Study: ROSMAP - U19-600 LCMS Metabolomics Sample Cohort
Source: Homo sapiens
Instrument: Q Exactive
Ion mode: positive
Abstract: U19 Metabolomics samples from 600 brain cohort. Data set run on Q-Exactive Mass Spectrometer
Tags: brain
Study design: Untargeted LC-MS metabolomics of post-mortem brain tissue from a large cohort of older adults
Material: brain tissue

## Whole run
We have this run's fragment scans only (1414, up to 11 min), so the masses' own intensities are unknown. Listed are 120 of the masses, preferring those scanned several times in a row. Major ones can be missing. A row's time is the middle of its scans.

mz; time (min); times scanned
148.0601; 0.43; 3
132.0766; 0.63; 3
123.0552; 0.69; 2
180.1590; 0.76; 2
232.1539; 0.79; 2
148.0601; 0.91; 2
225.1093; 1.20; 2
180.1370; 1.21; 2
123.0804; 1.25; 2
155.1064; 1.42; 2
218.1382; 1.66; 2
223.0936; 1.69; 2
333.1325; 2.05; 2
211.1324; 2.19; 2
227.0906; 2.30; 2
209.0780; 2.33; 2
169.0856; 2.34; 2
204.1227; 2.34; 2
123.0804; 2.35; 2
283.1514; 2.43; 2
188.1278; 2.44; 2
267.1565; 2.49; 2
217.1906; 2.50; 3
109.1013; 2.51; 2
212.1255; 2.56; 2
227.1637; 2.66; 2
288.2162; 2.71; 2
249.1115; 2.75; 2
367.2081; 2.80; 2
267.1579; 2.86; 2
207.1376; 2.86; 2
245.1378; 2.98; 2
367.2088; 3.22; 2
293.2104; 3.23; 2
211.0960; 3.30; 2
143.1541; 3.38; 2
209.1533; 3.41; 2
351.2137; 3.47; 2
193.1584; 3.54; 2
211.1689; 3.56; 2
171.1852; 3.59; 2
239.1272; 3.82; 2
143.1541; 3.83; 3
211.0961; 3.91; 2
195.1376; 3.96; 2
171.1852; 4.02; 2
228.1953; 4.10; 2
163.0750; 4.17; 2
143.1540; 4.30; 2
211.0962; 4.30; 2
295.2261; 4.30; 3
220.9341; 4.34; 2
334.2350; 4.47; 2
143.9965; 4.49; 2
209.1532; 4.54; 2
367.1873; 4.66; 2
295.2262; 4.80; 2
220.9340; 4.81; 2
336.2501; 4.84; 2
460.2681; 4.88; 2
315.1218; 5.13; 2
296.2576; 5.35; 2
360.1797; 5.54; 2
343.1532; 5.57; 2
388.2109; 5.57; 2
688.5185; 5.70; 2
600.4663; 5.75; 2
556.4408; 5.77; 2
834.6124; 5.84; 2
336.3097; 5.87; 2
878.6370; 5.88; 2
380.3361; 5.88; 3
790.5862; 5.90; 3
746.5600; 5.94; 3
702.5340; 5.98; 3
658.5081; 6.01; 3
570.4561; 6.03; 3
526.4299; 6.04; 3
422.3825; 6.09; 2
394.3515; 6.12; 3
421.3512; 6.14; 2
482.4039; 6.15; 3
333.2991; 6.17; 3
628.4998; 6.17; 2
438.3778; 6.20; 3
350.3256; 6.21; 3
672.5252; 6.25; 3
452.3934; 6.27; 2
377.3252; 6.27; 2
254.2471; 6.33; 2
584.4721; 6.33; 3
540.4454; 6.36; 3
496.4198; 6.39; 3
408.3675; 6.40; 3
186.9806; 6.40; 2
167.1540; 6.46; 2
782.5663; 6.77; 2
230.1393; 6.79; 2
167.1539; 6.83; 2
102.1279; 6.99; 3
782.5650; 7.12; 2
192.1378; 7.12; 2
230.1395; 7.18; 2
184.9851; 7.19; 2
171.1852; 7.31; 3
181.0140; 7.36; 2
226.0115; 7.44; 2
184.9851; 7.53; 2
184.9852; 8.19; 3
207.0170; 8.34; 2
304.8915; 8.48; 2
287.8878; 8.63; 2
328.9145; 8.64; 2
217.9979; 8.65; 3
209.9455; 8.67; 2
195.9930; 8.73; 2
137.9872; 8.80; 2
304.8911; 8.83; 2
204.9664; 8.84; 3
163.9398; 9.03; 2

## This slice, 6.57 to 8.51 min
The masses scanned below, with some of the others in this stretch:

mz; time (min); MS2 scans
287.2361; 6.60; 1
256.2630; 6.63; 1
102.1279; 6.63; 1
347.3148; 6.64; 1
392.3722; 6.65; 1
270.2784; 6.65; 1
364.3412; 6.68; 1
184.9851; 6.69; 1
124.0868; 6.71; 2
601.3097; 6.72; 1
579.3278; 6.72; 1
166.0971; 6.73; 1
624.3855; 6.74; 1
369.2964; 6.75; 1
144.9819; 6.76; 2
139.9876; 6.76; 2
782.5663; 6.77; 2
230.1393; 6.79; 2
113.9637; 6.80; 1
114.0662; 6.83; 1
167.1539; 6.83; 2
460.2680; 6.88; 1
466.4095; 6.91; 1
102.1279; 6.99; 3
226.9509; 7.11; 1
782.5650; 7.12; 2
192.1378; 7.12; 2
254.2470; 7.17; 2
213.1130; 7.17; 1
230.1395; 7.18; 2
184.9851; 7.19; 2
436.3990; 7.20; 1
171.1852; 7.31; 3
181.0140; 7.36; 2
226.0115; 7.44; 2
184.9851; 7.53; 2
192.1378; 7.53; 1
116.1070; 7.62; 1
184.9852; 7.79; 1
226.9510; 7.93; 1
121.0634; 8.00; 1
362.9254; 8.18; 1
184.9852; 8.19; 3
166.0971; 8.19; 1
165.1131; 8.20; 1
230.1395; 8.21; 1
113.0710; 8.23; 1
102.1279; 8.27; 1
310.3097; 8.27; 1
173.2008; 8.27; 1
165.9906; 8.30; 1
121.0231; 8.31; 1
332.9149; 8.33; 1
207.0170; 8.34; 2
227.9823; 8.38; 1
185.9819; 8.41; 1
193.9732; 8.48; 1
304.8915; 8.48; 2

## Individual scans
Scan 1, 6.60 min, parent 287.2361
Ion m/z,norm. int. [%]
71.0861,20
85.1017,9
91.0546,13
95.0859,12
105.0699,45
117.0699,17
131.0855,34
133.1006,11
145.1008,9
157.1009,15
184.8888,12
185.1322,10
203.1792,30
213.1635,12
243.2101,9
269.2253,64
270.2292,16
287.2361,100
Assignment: Composition C20H31O+; not identified further.
Peak formulas, by exact mass:
  287.2361 = C20H31O+ (precursor)
  243.2101 = C18H27+ (loss of C2H4O)
  213.1635 = C16H21+ (loss of C4H10O)
  203.1792 = C15H23+ (loss of C5H8O)
  185.1322 = C14H17+
  157.1009 = C12H13+
  145.1008 = C11H13+
  133.1006 = C10H13+
  131.0855 = C10H11+
  117.0699 = C9H9+
  105.0699 = C8H9+
  95.0859 = C7H11+
  91.0546 = C7H7+
  85.1017 = C6H13+
  71.0861 = C5H11+

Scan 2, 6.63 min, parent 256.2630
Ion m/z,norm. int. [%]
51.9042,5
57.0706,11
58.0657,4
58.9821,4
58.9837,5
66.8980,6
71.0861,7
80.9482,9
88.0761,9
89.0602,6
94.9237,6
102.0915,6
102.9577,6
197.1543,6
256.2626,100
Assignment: C16H34NO+; most likely C16H33NO as [M+H]+. No structure assigned.

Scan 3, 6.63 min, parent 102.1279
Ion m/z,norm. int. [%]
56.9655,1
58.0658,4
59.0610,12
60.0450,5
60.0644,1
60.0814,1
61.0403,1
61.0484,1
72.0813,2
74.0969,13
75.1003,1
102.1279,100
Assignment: [M+H]+ of C6H15N, probably Triethylamine, CCN(CC)CC. Likely class: Organonitrogen compounds.
Peak formulas, by exact mass:
  102.1279 = C6H16N+ (precursor)
  74.0969 = C4H12N+ (loss of C2H4)
  72.0813 = C4H10N+ (loss of C2H6)
  60.0814 = C3H10N+ (loss of C3H6)
  58.0658 = C3H8N+ (loss of C3H8)
Candidates for C6H15N [M+H]+, with the chance of each:
  Triethylamine, CCN(CC)CC 80%
  none of these 20%

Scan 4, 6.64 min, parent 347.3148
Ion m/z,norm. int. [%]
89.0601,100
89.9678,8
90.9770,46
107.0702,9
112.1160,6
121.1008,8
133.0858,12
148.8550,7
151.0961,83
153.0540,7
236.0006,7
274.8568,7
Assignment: [M+H]+ of C20H42O4; probably 2-[2-(2-tetradecoxyethoxy)ethoxy]ethanol, CCCCCCCCCCCCCCOCCOCCOCCO or a near isomer. Likely class: Organooxygen compounds.
Peak formulas, by exact mass:
  151.0961 = C6H15O4+
  121.1008 = C9H13+
  107.0702 = C4H11O3+

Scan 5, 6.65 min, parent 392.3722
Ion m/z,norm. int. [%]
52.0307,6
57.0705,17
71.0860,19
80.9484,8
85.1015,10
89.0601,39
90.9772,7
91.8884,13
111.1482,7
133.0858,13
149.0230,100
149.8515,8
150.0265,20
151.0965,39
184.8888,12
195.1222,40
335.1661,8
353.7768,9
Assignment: Ion formula probably C22H50NO4+.

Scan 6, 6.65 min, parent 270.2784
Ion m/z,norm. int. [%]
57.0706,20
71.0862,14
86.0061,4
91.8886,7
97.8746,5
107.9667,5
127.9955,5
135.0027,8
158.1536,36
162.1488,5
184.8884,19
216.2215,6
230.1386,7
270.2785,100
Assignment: Composition C17H36NO+; not identified further. A better scan would help confirm this.

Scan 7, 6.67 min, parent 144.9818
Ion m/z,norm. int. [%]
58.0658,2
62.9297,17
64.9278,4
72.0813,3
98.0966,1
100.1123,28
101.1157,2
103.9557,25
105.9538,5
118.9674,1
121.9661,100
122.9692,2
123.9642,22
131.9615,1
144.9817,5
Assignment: Reads as inorganic or metal-containing ion.

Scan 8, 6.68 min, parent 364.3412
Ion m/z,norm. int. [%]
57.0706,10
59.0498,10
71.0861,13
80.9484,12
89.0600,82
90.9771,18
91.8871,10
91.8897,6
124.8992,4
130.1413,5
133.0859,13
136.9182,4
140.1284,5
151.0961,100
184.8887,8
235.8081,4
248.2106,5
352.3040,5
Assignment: Appears at about the same time as scan 4, and together they fit one molecule, C20H42O4, as [M+H]+ there and [M+NH4]+ here. [M+NH4]+ of C20H42O4; a weak lead is 2-[2-(2-tetradecoxyethoxy)ethoxy]ethanol, CCCCCCCCCCCCCCOCCOCCOCCO or something close to it. A better scan would help confirm this.
Peak formulas, by exact mass:
  151.0961 = C6H15O4+
  71.0861 = C5H11+
  59.0498 = C3H7O+
  57.0706 = C4H9+

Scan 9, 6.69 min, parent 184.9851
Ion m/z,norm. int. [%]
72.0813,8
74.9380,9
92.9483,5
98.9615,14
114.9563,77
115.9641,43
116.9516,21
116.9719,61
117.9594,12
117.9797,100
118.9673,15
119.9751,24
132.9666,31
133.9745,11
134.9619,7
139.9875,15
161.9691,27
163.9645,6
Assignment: Reads as inorganic or metal-containing ion. A better scan would help confirm this.

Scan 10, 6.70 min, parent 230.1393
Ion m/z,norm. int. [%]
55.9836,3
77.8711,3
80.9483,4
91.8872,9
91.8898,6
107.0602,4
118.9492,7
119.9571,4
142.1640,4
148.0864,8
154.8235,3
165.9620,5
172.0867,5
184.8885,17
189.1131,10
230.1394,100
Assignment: Composition C12H16N5+; not identified further. A better scan would help confirm this.

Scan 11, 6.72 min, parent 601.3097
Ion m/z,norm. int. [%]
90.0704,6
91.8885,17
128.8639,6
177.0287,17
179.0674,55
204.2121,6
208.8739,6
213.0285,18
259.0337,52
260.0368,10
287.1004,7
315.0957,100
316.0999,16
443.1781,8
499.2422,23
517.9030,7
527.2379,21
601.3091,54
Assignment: Ion formula probably C28H51NaO10P+. A better scan would help confirm this.
Peak formulas, by exact mass:
  601.3091 = C28H51NaO10P+ (precursor)
  527.2379 = C24H41NaO9P+ (loss of C4H10O)
  499.2422 = C23H41NaO8P+
  259.0337 = C8H13NaO6P+
  213.0285 = C7H11NaO4P+
  179.0674 = C8H12NaO3+
  177.0287 = C4H11NaO4P+

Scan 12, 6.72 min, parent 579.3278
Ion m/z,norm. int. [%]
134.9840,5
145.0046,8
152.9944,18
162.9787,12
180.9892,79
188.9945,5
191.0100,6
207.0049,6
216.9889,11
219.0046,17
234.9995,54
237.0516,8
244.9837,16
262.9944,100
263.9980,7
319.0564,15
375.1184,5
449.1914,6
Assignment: Ion formula probably C28H52O10P+.
Peak formulas, by exact mass:
  262.9944 = C8H8O8P+
  244.9837 = C8H6O7P+
  237.0516 = C8H14O6P+
  234.9995 = C7H8O7P+
  219.0046 = C7H8O6P+
  216.9889 = C7H6O6P+
  207.0049 = C6H8O6P+
  191.0100 = C6H8O5P+
  188.9945 = C6H6O5P+
  180.9892 = C4H6O6P+
  162.9787 = C4H4O5P+
  152.9944 = C3H6O5P+
  145.0046 = C5H6O3P+
  134.9840 = C3H4O4P+

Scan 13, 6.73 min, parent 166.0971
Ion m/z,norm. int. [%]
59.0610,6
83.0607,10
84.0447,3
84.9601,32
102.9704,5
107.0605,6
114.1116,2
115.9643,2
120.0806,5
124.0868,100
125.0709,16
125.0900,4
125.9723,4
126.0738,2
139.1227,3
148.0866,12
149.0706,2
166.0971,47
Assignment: C8H12N3O+; most likely C8H11N3O as [M+H]+. No structure assigned.
Peak formulas, by exact mass:
  166.0971 = C8H12N3O+ (precursor)
  148.0866 = C8H10N3+ (loss of H2O)
  125.0709 = C6H9N2O+ (loss of C2H3N)
  124.0868 = C6H10N3+ (loss of C2H2O)
  107.0605 = C6H7N2+ (loss of C2H5NO)
  83.0607 = C4H7N2+ (loss of C4H5NO)
  59.0610 = C2H7N2+
Candidates for C8H11N3O [M+H]+, with the chance of each:
  N-(2,4-diaminophenyl)acetamide, CC(=O)Nc1ccc(N)cc1N 8%
  CC(=O)Nc1cnc(C)nc1C (in silico) 5%
  N-(2,5-dimethylpyrimidin-4-yl)acetamide, CC(=O)Nc1nc(C)ncc1C (in silico) 3%
  none of these 84%

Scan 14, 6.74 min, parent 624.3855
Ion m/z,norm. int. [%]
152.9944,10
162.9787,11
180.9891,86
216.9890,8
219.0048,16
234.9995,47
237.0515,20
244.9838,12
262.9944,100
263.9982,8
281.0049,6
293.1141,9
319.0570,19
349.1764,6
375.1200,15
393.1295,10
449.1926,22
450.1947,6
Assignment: Ion formula probably C30H59NO10P+.
Peak formulas, by exact mass:
  319.0570 = C12H16O8P+
  293.1141 = C12H22O6P+
  281.0049 = C8H10O9P+
  262.9944 = C8H8O8P+
  244.9838 = C8H6O7P+
  237.0515 = C8H14O6P+
  234.9995 = C7H8O7P+
  219.0048 = C7H8O6P+
  216.9890 = C7H6O6P+
  180.9891 = C4H6O6P+
  162.9787 = C4H4O5P+
  152.9944 = C3H6O5P+

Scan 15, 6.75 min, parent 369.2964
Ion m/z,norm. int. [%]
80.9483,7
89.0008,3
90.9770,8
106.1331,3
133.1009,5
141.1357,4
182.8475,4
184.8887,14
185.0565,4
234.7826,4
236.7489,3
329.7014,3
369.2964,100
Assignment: Composition C20H42NaO4+; not identified further. This ion alone may not settle the call.

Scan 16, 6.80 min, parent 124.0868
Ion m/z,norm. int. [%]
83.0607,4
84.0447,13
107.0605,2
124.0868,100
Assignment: Composition C6H10N3+; not identified further.

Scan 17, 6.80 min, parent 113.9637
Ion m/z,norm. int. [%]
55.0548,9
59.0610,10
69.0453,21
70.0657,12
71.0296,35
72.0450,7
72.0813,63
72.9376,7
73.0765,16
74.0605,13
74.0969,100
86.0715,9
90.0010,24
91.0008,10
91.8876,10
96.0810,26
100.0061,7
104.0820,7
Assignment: No formula scored well. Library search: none.

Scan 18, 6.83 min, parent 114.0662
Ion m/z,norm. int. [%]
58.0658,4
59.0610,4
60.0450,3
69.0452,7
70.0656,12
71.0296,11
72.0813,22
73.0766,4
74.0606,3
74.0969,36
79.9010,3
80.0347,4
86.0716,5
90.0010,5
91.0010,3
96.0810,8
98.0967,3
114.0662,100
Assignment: Ion formula probably C4H8N3O+. This spectrum alone may not be enough to confirm it.

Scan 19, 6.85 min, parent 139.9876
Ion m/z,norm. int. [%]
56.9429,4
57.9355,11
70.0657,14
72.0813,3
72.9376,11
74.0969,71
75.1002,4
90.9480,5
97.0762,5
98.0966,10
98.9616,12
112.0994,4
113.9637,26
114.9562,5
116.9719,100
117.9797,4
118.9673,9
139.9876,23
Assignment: Reads as inorganic or metal-containing ion.

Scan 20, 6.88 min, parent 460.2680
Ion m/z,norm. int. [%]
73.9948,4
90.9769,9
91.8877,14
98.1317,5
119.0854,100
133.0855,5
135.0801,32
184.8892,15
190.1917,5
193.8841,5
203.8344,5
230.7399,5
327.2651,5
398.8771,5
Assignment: Small ions: 135.0801 C9H11O+, 119.0854 C9H11+. Formula candidates: C26H38NO6+, score 0.25. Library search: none.

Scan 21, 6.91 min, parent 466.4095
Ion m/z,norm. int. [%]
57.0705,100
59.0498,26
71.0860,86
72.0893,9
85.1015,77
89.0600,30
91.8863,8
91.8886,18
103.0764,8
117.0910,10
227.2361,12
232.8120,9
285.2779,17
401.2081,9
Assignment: [M+NH4]+ of C25H52O6; a weak lead is CCCCCCCCCCCCOCC(C)OCC(C)OCC(C)OCCOCCO or something close to it.
Peak formulas, by exact mass:
  227.2361 = C15H31O+
  117.0910 = C6H13O2+
  85.1015 = C6H13+
  71.0860 = C5H11+
  59.0498 = C3H7O+
  57.0705 = C4H9+

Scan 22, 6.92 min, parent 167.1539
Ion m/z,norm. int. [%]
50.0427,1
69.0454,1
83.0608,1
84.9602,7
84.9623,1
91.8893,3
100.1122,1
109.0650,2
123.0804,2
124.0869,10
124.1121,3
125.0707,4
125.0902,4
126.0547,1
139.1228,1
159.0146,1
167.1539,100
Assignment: Ion formula probably C10H19N2+. A better scan would help confirm this.

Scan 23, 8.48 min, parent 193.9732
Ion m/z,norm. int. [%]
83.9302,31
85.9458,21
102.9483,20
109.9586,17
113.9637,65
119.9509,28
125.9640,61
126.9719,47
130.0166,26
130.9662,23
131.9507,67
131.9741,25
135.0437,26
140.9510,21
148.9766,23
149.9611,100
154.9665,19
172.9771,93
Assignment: Reads as inorganic or metal-containing ion.

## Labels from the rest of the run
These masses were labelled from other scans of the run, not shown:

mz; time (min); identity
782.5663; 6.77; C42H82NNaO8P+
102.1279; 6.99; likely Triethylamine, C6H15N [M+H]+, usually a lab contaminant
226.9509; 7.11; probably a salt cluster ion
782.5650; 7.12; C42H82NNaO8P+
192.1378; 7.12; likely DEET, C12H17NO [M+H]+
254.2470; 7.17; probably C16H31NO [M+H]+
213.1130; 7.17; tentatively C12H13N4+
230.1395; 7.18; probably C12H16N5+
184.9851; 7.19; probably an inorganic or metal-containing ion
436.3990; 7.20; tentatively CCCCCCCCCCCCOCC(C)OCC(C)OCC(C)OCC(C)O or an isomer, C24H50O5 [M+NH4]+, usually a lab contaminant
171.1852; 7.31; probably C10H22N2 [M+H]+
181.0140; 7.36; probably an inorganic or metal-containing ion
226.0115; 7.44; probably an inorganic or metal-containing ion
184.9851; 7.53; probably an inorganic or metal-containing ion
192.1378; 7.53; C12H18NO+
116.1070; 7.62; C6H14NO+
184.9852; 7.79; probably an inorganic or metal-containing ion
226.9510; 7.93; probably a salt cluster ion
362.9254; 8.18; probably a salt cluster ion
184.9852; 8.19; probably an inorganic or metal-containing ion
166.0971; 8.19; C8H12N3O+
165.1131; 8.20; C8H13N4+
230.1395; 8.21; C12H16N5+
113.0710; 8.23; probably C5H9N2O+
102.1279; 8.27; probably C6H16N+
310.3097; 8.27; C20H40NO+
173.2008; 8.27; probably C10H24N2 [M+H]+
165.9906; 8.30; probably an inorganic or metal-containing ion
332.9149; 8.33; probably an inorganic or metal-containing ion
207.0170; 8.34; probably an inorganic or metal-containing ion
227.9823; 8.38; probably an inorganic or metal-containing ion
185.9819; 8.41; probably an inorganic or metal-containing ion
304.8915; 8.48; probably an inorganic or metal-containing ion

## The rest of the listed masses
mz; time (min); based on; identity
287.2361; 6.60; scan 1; C20H31O+
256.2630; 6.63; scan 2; probably C16H33NO [M+H]+
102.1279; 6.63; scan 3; likely Triethylamine, C6H15N [M+H]+, usually a lab contaminant
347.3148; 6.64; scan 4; likely 2-[2-(2-tetradecoxyethoxy)ethoxy]ethanol or an isomer, C20H42O4 [M+H]+, usually a lab contaminant
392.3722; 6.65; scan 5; tentatively C22H50NO4+
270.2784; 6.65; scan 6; probably C17H36NO+
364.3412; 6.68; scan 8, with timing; probably [M+NH4]+ of the molecule that gives 347.3148 (likely 2-[2-(2-tetradecoxyethoxy)ethoxy]ethanol or an isomer), usually a lab contaminant
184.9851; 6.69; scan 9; probably an inorganic or metal-containing ion
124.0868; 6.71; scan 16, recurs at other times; probably C6H10N3+ (perhaps background, or a peak's tail)
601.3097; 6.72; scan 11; tentatively C28H51NaO10P+
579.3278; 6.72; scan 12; tentatively C28H52O10P+
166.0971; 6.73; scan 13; probably C8H11N3O [M+H]+
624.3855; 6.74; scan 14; tentatively C30H59NO10P+
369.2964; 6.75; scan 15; probably C20H42NaO4+
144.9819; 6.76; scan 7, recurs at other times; probably an inorganic or metal-containing ion (perhaps background, or a peak's tail)
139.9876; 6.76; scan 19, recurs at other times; probably an inorganic or metal-containing ion (perhaps background, or a peak's tail)
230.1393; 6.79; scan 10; probably C12H16N5+
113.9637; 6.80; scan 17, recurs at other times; unlabelled (perhaps background, or a peak's tail)
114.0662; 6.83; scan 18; tentatively C4H8N3O+
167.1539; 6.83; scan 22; tentatively C10H19N2+
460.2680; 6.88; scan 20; unlabelled
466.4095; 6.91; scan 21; tentatively CCCCCCCCCCCCOCC(C)OCC(C)OCC(C)OCCOCCO or an isomer, C25H52O6 [M+NH4]+, usually a lab contaminant
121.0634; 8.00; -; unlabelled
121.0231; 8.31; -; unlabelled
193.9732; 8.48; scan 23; probably an inorganic or metal-containing ion

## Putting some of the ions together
- At 6.64 min, 2 masses probably come from one molecule, likely 2-[2-(2-tetradecoxyethoxy)ethoxy]ethanol or an isomer (C20H42O4), usually a lab contaminant: 347.3148 [M+H]+ and 364.3412 [M+NH4]+.